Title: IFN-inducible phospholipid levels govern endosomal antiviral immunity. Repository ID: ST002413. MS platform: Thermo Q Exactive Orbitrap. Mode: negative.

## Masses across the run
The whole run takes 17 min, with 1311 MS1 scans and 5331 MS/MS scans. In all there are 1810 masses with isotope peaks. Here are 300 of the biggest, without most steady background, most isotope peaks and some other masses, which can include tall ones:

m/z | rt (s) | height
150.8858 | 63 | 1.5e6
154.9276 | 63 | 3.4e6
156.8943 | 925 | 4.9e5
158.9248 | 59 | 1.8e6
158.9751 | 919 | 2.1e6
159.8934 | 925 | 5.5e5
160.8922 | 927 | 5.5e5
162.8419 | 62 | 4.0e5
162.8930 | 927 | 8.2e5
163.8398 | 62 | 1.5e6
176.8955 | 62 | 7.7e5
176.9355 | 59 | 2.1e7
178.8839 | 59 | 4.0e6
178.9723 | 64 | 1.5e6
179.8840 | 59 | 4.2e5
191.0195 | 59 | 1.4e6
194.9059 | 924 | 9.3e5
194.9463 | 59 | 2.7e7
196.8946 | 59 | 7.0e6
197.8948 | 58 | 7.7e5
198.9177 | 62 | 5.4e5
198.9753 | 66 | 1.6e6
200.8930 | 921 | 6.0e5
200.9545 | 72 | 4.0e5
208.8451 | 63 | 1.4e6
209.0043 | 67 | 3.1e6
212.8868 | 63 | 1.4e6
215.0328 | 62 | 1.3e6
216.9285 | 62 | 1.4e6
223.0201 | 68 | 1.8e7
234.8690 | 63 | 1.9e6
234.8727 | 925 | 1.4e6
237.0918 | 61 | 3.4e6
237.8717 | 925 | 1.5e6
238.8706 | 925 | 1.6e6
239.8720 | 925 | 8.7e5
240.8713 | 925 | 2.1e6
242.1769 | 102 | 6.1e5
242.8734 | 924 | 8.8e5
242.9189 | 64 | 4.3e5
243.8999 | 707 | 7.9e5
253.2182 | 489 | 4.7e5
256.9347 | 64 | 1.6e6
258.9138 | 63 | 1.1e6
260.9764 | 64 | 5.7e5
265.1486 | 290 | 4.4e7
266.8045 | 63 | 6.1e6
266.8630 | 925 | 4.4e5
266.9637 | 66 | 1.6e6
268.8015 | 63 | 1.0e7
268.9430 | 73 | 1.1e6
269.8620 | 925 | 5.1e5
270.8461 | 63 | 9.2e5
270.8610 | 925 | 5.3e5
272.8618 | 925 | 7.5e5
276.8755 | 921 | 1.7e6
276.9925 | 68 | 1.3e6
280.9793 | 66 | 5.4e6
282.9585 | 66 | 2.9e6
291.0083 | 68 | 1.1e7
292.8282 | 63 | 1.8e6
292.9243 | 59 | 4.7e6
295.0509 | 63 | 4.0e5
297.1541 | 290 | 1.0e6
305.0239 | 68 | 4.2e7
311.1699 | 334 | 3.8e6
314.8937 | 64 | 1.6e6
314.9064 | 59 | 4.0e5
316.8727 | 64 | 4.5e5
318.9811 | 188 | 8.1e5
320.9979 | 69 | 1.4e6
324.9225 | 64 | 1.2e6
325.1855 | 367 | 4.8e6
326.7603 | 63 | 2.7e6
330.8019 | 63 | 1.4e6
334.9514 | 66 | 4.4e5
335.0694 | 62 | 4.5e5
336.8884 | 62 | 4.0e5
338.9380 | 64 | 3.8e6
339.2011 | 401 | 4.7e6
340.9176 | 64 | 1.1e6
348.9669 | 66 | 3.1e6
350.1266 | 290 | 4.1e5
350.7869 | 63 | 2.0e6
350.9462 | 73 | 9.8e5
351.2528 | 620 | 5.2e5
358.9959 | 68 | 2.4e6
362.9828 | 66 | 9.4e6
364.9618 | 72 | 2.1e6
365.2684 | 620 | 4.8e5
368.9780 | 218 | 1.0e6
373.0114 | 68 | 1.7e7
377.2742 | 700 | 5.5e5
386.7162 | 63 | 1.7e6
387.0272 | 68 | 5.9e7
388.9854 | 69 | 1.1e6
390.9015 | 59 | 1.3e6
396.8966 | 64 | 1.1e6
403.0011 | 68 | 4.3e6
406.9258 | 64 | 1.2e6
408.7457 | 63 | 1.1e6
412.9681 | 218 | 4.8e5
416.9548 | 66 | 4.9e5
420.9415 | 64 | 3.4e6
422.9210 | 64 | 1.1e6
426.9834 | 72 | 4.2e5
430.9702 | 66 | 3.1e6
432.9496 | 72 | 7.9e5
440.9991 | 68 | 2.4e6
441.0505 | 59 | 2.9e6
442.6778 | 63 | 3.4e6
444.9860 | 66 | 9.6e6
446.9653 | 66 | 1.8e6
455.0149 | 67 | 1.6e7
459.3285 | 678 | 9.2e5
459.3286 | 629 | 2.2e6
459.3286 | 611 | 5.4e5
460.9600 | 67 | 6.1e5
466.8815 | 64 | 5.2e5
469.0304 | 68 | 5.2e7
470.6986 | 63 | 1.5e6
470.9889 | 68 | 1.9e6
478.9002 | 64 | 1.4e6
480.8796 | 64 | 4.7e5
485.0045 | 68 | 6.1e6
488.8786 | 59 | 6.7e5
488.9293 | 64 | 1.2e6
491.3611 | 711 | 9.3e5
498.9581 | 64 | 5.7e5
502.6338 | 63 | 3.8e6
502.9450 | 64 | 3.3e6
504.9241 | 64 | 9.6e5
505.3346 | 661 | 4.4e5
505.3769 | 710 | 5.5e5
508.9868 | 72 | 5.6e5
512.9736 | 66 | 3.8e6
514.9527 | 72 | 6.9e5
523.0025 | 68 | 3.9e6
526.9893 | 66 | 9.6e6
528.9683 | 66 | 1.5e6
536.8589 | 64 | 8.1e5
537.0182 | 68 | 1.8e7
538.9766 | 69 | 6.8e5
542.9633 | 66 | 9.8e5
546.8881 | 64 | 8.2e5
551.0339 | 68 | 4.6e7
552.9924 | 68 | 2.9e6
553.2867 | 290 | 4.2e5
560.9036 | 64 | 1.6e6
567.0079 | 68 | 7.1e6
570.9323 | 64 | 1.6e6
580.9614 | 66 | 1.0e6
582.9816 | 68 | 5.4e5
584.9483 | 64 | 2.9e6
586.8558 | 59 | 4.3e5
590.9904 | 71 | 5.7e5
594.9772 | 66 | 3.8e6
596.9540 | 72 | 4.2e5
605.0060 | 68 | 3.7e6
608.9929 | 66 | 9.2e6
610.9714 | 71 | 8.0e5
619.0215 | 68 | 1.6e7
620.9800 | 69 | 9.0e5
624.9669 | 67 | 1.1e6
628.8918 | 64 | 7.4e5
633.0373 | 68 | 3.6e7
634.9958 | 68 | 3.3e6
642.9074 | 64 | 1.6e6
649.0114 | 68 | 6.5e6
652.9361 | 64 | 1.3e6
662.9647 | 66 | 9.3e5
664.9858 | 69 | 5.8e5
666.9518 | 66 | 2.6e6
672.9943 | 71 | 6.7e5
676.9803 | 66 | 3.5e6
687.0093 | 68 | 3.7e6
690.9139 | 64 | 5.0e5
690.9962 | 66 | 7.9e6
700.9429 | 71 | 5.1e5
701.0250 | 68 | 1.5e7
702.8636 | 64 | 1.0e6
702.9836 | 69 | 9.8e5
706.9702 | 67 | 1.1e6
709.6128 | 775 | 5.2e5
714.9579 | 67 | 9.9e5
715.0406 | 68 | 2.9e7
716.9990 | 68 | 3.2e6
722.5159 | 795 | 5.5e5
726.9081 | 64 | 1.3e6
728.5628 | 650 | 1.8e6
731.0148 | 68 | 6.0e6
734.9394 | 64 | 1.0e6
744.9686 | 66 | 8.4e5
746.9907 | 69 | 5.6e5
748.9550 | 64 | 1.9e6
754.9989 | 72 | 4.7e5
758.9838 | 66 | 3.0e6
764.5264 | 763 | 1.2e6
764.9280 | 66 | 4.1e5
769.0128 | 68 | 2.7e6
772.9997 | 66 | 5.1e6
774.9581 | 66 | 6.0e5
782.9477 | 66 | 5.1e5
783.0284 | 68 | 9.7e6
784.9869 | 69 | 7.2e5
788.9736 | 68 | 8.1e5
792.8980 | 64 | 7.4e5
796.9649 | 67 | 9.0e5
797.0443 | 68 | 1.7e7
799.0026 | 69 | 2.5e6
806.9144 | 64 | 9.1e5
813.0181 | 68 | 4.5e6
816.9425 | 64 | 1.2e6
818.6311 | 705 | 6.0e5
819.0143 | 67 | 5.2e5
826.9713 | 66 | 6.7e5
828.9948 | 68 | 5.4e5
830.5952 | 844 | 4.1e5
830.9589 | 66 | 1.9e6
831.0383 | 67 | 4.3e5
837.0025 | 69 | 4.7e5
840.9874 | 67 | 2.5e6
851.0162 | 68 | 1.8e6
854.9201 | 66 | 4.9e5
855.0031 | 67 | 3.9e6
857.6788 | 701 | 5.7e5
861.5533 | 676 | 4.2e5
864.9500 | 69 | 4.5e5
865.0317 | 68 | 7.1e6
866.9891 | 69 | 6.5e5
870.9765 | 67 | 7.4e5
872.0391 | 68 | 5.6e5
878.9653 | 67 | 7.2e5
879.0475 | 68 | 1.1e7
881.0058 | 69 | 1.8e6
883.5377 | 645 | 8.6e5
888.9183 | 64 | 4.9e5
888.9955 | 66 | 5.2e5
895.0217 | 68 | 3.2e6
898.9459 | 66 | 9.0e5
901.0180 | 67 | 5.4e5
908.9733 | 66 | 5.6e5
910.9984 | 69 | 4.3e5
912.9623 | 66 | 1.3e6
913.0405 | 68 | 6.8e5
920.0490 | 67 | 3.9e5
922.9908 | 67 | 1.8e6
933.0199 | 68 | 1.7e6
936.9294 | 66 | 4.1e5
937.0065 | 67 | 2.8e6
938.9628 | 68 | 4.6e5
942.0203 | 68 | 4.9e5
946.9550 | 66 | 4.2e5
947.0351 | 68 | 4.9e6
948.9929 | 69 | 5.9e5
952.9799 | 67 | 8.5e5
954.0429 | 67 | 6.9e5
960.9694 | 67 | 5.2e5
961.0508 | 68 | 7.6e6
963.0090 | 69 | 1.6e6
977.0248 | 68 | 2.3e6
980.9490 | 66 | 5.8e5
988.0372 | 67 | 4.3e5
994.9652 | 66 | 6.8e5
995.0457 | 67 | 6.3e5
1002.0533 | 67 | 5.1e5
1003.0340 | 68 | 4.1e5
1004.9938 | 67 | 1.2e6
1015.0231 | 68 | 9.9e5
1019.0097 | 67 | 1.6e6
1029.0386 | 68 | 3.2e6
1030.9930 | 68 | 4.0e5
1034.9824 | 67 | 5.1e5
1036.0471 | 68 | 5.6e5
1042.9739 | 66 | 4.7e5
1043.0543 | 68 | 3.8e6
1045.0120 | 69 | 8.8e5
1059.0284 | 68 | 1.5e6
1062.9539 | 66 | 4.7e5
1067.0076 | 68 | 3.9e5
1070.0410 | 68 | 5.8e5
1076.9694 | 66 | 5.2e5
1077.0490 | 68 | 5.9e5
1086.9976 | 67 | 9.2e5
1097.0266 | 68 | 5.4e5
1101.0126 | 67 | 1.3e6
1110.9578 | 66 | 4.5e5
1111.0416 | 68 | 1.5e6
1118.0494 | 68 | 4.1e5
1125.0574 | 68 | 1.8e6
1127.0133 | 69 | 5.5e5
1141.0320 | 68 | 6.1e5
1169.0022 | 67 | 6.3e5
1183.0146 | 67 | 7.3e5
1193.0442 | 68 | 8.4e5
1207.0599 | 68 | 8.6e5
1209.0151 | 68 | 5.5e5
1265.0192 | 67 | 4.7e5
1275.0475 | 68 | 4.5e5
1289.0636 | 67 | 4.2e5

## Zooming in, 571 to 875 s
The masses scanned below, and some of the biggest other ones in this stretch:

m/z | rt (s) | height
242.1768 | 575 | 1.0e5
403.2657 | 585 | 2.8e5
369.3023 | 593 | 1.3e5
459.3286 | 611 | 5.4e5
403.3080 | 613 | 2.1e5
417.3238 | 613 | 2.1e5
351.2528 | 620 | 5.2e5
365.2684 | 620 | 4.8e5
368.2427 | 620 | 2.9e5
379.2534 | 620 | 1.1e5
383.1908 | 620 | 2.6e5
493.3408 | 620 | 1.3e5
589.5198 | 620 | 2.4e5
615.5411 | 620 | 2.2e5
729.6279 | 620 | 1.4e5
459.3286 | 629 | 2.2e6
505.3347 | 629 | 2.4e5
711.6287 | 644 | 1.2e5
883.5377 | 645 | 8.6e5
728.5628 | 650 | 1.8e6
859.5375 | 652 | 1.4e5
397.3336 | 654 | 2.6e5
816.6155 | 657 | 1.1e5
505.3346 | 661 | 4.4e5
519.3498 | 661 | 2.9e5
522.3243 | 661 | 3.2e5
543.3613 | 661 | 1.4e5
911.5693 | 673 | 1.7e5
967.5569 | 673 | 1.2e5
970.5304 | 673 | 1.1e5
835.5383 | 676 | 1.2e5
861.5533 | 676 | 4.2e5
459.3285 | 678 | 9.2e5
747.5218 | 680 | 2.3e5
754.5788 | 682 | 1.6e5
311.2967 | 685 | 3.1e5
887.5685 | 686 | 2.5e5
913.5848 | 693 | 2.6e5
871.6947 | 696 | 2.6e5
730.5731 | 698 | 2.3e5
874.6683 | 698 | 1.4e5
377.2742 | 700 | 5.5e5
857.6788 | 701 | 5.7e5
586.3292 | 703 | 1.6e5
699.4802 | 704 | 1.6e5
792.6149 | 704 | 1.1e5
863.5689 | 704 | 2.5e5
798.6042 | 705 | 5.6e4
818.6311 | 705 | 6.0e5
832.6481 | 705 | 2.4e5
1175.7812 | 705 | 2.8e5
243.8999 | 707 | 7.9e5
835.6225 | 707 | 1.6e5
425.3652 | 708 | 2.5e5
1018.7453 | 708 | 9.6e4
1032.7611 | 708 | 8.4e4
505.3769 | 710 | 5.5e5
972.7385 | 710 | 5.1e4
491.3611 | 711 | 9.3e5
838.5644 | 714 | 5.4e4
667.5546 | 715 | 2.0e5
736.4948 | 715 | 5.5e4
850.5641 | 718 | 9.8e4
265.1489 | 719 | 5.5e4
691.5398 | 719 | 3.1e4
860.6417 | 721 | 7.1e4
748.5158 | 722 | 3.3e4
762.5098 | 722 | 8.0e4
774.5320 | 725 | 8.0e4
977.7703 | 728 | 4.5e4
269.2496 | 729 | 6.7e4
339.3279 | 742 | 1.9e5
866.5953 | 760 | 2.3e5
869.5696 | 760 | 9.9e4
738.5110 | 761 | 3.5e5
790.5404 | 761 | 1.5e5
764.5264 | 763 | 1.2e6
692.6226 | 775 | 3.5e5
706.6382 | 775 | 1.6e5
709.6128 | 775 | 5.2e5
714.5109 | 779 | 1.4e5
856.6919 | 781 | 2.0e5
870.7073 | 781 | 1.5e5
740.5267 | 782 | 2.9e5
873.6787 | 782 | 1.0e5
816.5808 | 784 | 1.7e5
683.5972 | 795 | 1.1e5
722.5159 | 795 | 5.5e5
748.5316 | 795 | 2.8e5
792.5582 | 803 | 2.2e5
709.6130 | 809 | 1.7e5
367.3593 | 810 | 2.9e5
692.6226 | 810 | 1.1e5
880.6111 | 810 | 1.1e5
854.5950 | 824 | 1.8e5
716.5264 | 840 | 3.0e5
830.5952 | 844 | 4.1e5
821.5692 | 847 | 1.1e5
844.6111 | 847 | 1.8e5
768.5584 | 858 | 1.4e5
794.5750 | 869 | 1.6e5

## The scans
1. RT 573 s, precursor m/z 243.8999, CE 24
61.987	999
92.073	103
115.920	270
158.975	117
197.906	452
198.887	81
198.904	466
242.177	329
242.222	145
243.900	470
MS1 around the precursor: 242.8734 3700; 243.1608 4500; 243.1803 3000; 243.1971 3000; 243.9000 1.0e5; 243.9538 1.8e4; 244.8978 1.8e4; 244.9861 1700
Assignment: Reads as inorganic or metal-containing ion. Confidence 0.80.

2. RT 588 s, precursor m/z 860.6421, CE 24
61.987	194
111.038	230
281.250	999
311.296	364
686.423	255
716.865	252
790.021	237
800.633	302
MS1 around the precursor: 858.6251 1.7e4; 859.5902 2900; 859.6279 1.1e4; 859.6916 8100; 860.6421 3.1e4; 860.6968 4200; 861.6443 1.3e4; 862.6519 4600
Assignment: Best ion formula, uncertain: C47H91NO10P-. Confidence 0.84.
Peak formulas, by exact mass:
  281.250 C18H33O2-
  311.296 C20H39O2-

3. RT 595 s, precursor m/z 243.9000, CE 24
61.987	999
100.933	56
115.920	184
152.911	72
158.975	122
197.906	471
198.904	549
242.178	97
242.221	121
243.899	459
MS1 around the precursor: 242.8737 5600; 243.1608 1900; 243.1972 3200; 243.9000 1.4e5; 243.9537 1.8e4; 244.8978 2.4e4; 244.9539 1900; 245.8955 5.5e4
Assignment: Reads as inorganic or metal-containing ion. Confidence 0.80.

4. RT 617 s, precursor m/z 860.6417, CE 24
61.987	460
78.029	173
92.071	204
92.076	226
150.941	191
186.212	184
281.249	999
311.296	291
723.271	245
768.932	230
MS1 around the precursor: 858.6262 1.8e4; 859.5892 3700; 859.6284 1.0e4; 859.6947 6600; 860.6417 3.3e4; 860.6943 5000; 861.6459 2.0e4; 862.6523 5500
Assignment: Best ion formula, uncertain: C47H91NO10P-. Confidence 0.82.
Peak formulas, by exact mass:
  92.071 C3H10NO2-
  281.249 C18H33O2-
  311.296 C20H39O2-

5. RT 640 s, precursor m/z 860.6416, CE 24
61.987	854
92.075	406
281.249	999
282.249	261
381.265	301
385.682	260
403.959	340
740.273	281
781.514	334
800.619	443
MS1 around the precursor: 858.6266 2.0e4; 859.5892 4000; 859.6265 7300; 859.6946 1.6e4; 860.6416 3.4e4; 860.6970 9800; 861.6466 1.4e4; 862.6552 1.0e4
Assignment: Best ion formula, uncertain: C47H91NO10P-.

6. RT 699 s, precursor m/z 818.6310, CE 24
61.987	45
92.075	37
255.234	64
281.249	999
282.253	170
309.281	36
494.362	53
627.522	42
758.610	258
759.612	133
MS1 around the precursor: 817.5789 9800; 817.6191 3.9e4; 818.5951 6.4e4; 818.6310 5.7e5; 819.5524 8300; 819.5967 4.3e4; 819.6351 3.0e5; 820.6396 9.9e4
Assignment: Ion C45H89NO9P-, likely [M+HCOO]- of C44H88NO7P; structure open. Confidence 0.96. Class: Glycerophospholipids.
Peak formulas, by exact mass:
  255.234 C16H31O2-
  281.249 C18H33O2-
  494.362 C25H53NO6P-
  758.610 C43H85NO7P- loss of C2H4O2

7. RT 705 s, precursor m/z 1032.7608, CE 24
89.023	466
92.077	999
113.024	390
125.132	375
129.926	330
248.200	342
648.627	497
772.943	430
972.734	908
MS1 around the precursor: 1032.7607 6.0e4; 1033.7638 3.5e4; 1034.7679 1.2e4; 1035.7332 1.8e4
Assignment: Best ion formula, uncertain: C56H106NO15-.

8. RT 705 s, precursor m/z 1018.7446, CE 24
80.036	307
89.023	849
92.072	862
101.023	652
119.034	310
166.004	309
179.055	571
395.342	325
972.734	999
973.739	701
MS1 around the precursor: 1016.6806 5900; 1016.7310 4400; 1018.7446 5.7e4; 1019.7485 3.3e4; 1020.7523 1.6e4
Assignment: Elutes with scan 7, and the two masses fit one molecule, C54H103NO13, as [M+CH3COO]- there and [M+HCOO]- here. So this ion is probably C55H104NO15-.

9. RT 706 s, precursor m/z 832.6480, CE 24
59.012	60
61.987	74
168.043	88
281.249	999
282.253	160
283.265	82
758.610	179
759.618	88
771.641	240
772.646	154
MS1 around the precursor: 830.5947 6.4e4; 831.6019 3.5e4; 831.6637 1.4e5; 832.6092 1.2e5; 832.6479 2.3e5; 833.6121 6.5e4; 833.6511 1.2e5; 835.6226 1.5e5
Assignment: Ion C46H91NO9P-, likely [M+CH3COO]- of C44H88NO7P; structure open. Confidence 0.94. Class: Glycerophospholipids.
Peak formulas, by exact mass:
  168.043 C4H11NO4P-
  281.249 C18H33O2-
  283.265 C18H35O2-
  758.610 C43H85NO7P- loss of C3H6O2

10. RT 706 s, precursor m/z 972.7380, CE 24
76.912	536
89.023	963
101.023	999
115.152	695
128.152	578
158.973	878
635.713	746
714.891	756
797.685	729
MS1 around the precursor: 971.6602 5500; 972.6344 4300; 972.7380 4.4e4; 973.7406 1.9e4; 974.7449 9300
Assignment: Comes out with scan 7, and the two masses fit one molecule, C54H103NO13, as [M+CH3COO]- there and [M-H]- here. That would make the ion C54H102NO13-.

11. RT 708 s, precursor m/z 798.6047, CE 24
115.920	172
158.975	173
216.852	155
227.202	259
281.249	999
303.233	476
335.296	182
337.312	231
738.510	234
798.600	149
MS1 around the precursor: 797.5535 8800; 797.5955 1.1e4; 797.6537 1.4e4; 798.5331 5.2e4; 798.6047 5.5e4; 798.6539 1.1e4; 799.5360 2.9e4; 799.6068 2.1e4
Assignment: The ion is C45H85NO8P-. Confidence 0.96. Class: Glycerophospholipids.
Peak formulas, by exact mass:
  227.202 C14H27O2-
  281.249 C18H33O2-
  303.233 C20H31O2-
  335.296 C22H39O2-
  337.312 C22H41O2-
  798.600 C45H85NO8P- (precursor)

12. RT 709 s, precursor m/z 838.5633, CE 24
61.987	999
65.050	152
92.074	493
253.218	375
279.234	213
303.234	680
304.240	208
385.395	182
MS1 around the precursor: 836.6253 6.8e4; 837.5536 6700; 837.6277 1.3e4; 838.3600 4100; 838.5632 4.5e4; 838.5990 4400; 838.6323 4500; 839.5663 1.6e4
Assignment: Best ion formula, uncertain: C46H81NO10P-.

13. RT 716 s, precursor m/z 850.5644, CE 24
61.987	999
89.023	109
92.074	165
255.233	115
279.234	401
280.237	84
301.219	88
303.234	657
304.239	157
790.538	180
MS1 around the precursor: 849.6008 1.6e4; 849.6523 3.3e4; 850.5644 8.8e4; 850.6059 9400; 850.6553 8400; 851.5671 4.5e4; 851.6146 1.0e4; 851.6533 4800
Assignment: Level 3: PC 18:2_20:4 | C46H80NO8P | [M+HCOO]-.
Peak formulas, by exact mass:
  255.233 C16H31O2-
  279.234 C18H31O2-
  303.234 C20H31O2-

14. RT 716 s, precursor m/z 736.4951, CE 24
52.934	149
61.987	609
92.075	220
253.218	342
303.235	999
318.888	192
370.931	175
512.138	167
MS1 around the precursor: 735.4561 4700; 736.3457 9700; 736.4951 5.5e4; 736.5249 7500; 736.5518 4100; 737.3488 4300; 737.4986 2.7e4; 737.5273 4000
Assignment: Best ion formula, uncertain: C41H71NO8P-.

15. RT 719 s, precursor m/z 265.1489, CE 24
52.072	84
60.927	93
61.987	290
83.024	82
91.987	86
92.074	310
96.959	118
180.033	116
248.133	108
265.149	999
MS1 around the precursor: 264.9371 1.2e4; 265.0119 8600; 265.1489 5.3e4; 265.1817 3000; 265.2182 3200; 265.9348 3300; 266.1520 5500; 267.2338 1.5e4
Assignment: Best ion formula, uncertain: C12H25O4S-.

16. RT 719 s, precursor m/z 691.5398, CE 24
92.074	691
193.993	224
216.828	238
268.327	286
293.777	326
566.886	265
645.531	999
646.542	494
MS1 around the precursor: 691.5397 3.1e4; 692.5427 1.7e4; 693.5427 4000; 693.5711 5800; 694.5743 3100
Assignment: Reads as inorganic or metal-containing ion. Confidence 0.65.

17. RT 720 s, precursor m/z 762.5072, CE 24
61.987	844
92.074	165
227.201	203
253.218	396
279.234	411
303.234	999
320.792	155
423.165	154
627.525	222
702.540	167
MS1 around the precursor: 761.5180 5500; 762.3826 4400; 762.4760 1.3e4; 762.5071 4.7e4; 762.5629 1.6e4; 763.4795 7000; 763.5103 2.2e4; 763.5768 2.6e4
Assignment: Best ion formula, uncertain: C41H74NNaO8P-. This ion alone may not settle the call. Confidence 0.66.
Peak formulas, by exact mass:
  227.201 C14H27O2-
  253.218 C16H29O2-
  279.234 C18H31O2-
  303.234 C20H31O2-

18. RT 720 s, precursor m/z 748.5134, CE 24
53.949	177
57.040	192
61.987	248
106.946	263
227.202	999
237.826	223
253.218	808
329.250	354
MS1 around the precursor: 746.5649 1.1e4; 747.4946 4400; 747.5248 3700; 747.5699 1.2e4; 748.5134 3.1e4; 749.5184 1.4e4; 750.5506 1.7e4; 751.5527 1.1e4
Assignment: Tentative formulas, best first: C53H66NO2- 0.31.

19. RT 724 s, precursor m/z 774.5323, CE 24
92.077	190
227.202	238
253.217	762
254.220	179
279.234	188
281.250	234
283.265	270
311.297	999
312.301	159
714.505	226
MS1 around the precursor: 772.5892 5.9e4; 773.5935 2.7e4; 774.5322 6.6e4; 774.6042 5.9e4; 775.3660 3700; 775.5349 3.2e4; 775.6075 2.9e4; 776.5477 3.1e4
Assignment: phosphatidylcholine; PC 16:1_16:1; C40H76NO8P; [M+HCOO]-.
Peak formulas, by exact mass:
  227.202 C14H27O2-
  253.217 C16H29O2-
  279.234 C18H31O2-
  283.265 C18H35O2-
  311.297 C20H39O2-

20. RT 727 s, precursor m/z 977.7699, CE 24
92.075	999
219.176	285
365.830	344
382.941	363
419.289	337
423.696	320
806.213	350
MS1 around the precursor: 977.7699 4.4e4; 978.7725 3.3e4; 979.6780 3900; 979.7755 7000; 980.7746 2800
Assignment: Best ion formula, uncertain: C58H105O11-. Much of the strong signal is not assigned to this ion.

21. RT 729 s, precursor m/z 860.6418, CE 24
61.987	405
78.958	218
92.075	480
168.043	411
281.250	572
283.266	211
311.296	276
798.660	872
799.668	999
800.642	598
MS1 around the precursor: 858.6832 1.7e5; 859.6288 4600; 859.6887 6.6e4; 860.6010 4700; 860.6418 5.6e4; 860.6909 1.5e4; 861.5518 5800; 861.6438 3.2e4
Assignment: The ion is C47H91NO10P-.

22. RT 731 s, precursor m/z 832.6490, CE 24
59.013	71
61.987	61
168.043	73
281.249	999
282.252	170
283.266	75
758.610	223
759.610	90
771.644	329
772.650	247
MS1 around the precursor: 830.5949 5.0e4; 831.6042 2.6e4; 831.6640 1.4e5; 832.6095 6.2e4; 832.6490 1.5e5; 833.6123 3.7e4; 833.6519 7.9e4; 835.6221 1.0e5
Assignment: Ion C46H91NO9P-, likely [M+CH3COO]- of C44H88NO7P; structure open. Confidence 0.93.
Peak formulas, by exact mass:
  168.043 C4H11NO4P-
  281.249 C18H33O2-
  283.266 C18H35O2-
  758.610 C43H85NO7P- loss of C3H6O2

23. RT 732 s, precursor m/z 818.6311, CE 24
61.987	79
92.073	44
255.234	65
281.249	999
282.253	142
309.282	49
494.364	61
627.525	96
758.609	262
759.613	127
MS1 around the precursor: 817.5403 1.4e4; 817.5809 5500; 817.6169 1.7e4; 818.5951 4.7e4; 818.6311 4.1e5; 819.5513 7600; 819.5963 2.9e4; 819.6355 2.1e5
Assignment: This mass peaks at the same time as that of scan 9, and the two masses fit one molecule, C44H88NO7P, as [M+CH3COO]- there and [M+HCOO]- here. So this ion is probably C45H89NO9P-.
Peak formulas, by exact mass:
  255.234 C16H31O2-
  281.249 C18H33O2-
  494.364 C25H53NO6P-
  758.609 C43H85NO7P- loss of C2H4O2

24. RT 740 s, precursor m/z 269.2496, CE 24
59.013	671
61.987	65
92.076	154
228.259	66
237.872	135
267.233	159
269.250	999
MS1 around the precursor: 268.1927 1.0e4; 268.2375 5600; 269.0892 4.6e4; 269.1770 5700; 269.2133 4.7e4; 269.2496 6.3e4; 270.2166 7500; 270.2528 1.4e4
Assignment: Ion C17H33O2-, likely [M-H]- of C17H34O2; structure open. The spectrum may be mixed.

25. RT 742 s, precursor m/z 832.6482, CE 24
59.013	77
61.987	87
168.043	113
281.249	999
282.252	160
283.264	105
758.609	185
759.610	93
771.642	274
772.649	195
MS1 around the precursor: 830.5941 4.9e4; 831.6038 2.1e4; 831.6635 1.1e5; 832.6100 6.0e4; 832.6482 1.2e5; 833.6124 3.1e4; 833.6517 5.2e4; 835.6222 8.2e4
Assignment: Ion C46H91NO9P-, likely [M+CH3COO]- of C44H88NO7P; structure open. Confidence 0.94. Class: Glycerophospholipids.
Peak formulas, by exact mass:
  168.043 C4H11NO4P-
  281.249 C18H33O2-
  283.264 C18H35O2-
  758.609 C43H85NO7P- loss of C3H6O2

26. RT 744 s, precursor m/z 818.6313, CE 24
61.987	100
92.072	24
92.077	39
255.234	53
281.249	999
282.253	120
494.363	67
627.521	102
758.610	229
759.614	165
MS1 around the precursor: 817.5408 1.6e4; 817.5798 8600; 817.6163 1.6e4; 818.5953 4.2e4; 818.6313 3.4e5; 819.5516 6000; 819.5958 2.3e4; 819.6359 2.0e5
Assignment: This mass peaks at the same time as that of scan 9, and the two masses fit one molecule, C44H88NO7P, as [M+CH3COO]- there and [M+HCOO]- here. So this ion is probably C45H89NO9P-.
Peak formulas, by exact mass:
  255.234 C16H31O2-
  281.249 C18H33O2-
  494.363 C25H53NO6P-
  758.610 C43H85NO7P- loss of C2H4O2

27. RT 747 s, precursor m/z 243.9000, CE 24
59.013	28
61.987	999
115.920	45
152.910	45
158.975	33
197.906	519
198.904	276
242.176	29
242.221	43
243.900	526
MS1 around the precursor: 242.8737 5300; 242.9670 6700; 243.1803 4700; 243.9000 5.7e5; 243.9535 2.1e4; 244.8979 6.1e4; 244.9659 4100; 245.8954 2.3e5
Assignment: Reads as inorganic or metal-containing ion. Confidence 0.80.

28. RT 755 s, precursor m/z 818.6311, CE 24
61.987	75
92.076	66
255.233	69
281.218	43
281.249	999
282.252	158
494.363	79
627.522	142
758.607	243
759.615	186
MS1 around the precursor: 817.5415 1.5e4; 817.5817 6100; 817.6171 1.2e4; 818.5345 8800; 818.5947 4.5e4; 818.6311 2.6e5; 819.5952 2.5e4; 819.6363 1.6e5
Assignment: This mass peaks at the same time as that of scan 9, and together they fit one molecule, C44H88NO7P, as [M+CH3COO]- there and [M+HCOO]- here. So this ion is probably C45H89NO9P-.
Peak formulas, by exact mass:
  255.233 C16H31O2-
  281.249 C18H33O2-
  494.363 C25H53NO6P-
  758.607 C43H85NO7P- loss of C2H4O2

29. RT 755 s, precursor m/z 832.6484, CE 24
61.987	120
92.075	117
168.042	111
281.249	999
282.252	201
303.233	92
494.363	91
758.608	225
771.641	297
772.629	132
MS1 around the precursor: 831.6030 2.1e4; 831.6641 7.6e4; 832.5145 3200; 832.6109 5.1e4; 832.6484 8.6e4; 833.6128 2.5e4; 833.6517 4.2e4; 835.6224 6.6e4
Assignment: The ion is C46H91NO9P-. Confidence 0.95. Class: Glycerophospholipids.
Peak formulas, by exact mass:
  168.042 C8H8O4-•
  281.249 C18H33O2-
  303.233 C20H31O2-
  494.363 C25H53NO6P-
  758.608 C43H85NO7P- loss of C3H6O2

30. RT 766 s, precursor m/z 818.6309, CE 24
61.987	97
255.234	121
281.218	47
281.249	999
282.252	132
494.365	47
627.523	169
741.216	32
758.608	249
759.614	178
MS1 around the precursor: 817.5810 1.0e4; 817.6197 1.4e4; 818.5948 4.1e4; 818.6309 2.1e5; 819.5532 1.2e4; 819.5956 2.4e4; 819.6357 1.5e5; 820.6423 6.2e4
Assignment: This mass peaks at the same time as that of scan 9, and the two masses fit one molecule, C44H88NO7P, as [M+CH3COO]- there and [M+HCOO]- here. The ion is then C45H89NO9P-.
Peak formulas, by exact mass:
  255.234 C16H31O2-
  281.249 C18H33O2-
  758.608 C43H85NO7P- loss of C2H4O2

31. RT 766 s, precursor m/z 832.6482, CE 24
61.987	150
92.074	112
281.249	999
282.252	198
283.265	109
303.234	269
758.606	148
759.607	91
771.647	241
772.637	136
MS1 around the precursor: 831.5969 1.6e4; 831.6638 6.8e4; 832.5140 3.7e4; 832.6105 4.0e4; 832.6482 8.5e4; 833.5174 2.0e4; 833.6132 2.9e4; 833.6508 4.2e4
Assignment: The ion is C46H91NO9P-. Confidence 0.95.
Peak formulas, by exact mass:
  281.249 C18H33O2-
  283.265 C18H35O2-
  303.234 C20H31O2-

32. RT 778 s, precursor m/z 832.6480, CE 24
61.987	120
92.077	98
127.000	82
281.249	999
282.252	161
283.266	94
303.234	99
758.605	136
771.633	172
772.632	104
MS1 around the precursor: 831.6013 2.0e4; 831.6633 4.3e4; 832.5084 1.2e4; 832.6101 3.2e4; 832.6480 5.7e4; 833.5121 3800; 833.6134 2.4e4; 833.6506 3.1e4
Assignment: The ion is C46H91NO9P-. Confidence 0.95.
Peak formulas, by exact mass:
  281.249 C18H33O2-
  283.266 C18H35O2-
  303.234 C20H31O2-

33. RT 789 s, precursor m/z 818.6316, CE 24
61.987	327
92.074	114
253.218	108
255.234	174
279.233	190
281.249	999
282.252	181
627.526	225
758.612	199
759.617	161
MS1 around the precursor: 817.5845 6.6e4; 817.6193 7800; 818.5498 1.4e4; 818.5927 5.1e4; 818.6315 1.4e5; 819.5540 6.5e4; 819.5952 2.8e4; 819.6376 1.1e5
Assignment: This mass peaks at the same time as that of scan 9, and the two masses fit one molecule, C44H88NO7P, as [M+CH3COO]- there and [M+HCOO]- here. That would make the ion C45H89NO9P-.
Peak formulas, by exact mass:
  253.218 C16H29O2-
  255.234 C16H31O2-
  279.233 C18H31O2-
  281.249 C18H33O2-

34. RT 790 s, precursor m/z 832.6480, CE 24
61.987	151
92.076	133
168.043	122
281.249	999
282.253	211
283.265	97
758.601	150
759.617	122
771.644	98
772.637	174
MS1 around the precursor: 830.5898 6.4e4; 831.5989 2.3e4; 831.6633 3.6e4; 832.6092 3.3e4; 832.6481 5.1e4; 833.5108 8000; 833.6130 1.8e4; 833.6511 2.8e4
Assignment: The ion is C46H91NO9P-. Confidence 0.95. Class: Glycerophospholipids.
Peak formulas, by exact mass:
  168.043 C4H11NO4P-
  281.249 C18H33O2-
  283.265 C18H35O2-

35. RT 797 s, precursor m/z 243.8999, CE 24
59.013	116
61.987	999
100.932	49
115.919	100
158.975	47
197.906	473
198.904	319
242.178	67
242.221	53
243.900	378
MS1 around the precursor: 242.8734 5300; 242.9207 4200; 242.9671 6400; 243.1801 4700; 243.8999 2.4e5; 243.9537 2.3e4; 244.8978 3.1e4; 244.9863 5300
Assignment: Reads as inorganic or metal-containing ion. Confidence 0.80.

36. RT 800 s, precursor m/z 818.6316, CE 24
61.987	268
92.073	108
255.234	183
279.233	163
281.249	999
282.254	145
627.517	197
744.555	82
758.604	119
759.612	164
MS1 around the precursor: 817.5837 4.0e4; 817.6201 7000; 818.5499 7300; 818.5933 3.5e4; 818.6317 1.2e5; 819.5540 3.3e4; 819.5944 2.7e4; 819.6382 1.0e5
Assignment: This mass peaks at the same time as that of scan 9, and the two masses fit one molecule, C44H88NO7P, as [M+CH3COO]- there and [M+HCOO]- here. So this ion is probably C45H89NO9P-.
Peak formulas, by exact mass:
  255.234 C16H31O2-
  279.233 C18H31O2-
  281.249 C18H33O2-
  744.555 C41H79NO8P- loss of C4H10O

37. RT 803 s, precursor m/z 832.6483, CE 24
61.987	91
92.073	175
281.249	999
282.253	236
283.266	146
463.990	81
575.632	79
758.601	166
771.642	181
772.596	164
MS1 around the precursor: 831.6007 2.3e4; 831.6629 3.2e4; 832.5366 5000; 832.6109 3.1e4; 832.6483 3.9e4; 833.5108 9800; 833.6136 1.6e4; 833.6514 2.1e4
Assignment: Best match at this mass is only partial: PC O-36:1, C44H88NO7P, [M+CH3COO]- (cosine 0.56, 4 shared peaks).

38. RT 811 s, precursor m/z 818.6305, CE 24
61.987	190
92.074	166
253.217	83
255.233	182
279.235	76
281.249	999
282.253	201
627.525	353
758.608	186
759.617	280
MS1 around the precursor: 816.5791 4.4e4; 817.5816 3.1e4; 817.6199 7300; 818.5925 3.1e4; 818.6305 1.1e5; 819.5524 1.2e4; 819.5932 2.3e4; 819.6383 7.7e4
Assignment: This mass peaks at the same time as that of scan 9, and the two masses fit one molecule, C44H88NO7P, as [M+CH3COO]- there and [M+HCOO]- here. That would make the ion C45H89NO9P-.
Peak formulas, by exact mass:
  253.217 C16H29O2-
  255.233 C16H31O2-
  281.249 C18H33O2-
  758.608 C43H85NO7P- loss of C2H4O2

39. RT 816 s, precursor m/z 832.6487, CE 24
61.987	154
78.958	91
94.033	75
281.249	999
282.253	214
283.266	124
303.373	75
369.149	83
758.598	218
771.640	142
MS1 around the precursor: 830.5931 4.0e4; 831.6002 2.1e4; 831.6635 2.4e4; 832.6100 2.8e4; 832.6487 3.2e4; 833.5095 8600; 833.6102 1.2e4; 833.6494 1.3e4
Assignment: The ion is C46H91NO9P-. Confidence 0.95. Class: Glycerophospholipids.
Peak formulas, by exact mass:
  281.249 C18H33O2-

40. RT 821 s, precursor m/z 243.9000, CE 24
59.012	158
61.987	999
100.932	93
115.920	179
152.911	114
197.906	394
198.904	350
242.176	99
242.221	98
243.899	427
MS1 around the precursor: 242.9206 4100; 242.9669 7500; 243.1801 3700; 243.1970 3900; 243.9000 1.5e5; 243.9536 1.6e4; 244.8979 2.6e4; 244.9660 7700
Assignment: Reads as inorganic or metal-containing ion. Confidence 0.80.

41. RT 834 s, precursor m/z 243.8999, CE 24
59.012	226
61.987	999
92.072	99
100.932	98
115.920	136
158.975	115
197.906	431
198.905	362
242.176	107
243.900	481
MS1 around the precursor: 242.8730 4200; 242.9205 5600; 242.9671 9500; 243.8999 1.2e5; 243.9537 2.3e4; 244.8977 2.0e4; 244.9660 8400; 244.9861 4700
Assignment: Reads as inorganic or metal-containing ion. Confidence 0.80.

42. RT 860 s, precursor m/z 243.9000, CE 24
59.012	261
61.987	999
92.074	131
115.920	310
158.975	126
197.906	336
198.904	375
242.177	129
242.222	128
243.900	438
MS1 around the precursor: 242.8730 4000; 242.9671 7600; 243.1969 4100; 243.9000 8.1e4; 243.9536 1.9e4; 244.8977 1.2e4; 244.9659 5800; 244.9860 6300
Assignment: Reads as inorganic or metal-containing ion. Confidence 0.80.

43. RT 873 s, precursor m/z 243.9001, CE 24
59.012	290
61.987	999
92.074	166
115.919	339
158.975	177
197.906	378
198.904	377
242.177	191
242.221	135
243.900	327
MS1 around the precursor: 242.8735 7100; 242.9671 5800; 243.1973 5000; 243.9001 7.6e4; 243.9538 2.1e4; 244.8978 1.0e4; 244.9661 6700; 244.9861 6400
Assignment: Reads as inorganic or metal-containing ion. Confidence 0.80.

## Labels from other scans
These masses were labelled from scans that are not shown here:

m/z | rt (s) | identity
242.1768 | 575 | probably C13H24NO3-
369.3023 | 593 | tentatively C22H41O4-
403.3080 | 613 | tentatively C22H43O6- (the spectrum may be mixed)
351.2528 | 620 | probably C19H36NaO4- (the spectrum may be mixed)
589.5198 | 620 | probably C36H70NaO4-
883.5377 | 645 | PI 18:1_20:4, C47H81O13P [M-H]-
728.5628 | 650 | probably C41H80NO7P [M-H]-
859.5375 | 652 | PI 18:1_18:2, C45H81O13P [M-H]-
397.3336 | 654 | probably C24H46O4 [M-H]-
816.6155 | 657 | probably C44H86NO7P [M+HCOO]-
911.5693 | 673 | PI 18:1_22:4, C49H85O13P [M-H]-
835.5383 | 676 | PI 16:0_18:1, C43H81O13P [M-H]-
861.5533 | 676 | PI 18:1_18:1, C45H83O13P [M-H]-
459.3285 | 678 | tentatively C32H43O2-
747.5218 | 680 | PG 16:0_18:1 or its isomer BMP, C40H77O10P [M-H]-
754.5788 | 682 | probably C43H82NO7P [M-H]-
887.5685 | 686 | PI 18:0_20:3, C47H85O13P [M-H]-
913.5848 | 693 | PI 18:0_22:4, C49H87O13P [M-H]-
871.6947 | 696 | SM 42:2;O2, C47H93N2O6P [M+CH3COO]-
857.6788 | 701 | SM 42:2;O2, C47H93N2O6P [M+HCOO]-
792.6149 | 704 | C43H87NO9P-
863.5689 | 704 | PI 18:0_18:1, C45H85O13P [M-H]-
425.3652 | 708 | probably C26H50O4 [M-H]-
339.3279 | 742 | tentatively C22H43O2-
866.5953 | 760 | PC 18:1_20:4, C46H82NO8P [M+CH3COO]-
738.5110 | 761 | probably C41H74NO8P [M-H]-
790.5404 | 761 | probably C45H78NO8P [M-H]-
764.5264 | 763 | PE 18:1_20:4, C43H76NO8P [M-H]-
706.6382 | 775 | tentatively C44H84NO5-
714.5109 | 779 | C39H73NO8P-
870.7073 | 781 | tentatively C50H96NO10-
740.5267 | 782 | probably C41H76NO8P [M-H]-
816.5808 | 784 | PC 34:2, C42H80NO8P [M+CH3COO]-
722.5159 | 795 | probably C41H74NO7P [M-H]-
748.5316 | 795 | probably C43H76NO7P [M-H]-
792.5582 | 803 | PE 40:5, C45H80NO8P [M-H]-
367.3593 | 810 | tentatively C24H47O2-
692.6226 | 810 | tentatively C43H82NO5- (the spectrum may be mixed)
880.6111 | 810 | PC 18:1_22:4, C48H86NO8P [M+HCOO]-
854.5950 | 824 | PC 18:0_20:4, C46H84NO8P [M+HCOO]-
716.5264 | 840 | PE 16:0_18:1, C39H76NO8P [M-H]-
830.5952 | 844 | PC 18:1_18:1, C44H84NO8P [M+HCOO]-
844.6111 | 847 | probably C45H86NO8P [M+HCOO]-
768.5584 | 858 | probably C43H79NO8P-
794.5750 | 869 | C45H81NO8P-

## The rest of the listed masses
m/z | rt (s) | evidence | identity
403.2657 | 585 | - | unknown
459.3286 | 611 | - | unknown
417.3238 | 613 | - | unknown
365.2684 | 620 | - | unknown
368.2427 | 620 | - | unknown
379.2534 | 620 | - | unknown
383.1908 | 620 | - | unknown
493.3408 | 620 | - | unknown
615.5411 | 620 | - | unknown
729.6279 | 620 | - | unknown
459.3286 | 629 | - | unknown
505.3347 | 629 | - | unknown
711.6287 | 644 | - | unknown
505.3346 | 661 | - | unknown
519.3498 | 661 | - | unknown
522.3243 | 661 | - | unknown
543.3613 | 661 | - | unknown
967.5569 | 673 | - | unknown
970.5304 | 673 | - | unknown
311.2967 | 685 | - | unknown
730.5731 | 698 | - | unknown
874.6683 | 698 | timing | probably [M+NO3]- of the molecule that gives 857.6788 (SM 42:2;O2)
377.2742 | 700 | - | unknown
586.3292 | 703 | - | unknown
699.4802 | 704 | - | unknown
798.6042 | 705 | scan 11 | C45H85NO8P-
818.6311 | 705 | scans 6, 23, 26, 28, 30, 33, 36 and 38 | probably C44H88NO7P [M+HCOO]-
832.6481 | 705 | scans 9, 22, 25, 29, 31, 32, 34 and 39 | probably C44H88NO7P [M+CH3COO]-
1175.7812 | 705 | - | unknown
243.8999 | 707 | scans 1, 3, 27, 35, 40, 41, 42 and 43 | probably an inorganic or metal-containing ion
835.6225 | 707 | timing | probably [M+NO3]- of the molecule that gives 818.6311 (C44H88NO7P)
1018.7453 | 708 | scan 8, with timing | probably [M+HCOO]- of the molecule that gives 1032.7611 (tentatively C54H103NO13)
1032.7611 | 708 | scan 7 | tentatively C56H106NO15-, which with 972.7385 and 1018.7453 fits [M+CH3COO]- of C54H103NO13
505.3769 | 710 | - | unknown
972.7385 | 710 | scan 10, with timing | probably [M-H]- of the molecule that gives 1032.7611 (tentatively C54H103NO13)
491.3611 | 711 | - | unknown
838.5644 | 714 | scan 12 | tentatively C46H81NO10P-
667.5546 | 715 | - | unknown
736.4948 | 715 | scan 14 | tentatively C41H71NO8P-
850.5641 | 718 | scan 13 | PC 18:2_20:4, C46H80NO8P [M+HCOO]-
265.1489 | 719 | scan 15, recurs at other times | tentatively C12H25O4S- (perhaps background, or a peak's tail)
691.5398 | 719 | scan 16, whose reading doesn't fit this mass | unknown
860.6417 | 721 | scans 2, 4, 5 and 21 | tentatively C47H91NO10P-
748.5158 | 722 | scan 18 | unknown
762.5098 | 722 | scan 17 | tentatively C41H74NNaO8P-
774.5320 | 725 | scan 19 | PC 16:1_16:1, C40H76NO8P [M+HCOO]-
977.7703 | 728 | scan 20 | tentatively C58H105O11- (the spectrum may be mixed)
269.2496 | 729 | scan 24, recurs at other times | probably C17H34O2 [M-H]- (the spectrum may be mixed) (perhaps background, or a peak's tail)
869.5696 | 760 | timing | probably [M+NO3]- of the molecule that gives 866.5953 (PC 18:1_20:4)
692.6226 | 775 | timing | probably [M+HCOO]- of the molecule that gives 706.6382 (tentatively C42H81NO3)
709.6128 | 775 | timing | probably [M+NO3]- of the molecule that gives 706.6382 (tentatively C42H81NO3)
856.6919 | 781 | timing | probably [M+HCOO]- of the molecule that gives 870.7073 (tentatively C48H93NO8)
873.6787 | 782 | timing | probably [M+NO3]- of the molecule that gives 870.7073 (tentatively C48H93NO8)
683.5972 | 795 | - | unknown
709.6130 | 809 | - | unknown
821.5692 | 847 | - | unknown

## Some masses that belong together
- At 701 s, 2 masses probably come from one molecule, SM 42:2;O2 (C47H93N2O6P): 857.6788 [M+HCOO]- and 874.6683 [M+NO3]-.
- At 705 s, 2 masses probably come from one molecule, C44H88NO7P: 818.6311 [M+HCOO]- and 835.6225 [M+NO3]-.
- At 708 s, 3 masses probably come from one molecule, C54H103NO13: 1032.7611 [M+CH3COO]-, 972.7385 [M-H]- and 1018.7453 [M+HCOO]-.
- At 760 s, 2 masses probably come from one molecule, PC 18:1_20:4 (C46H82NO8P): 866.5953 [M+CH3COO]- and 869.5696 [M+NO3]-.
- At 775 s, 3 masses probably come from one molecule, C42H81NO3: 706.6382 [M+CH3COO]-, 692.6226 [M+HCOO]- and 709.6128 [M+NO3]-.
- At 781 s, 3 masses probably come from one molecule, C48H93NO8: 870.7073 [M+CH3COO]-, 856.6919 [M+HCOO]- and 873.6787 [M+NO3]-.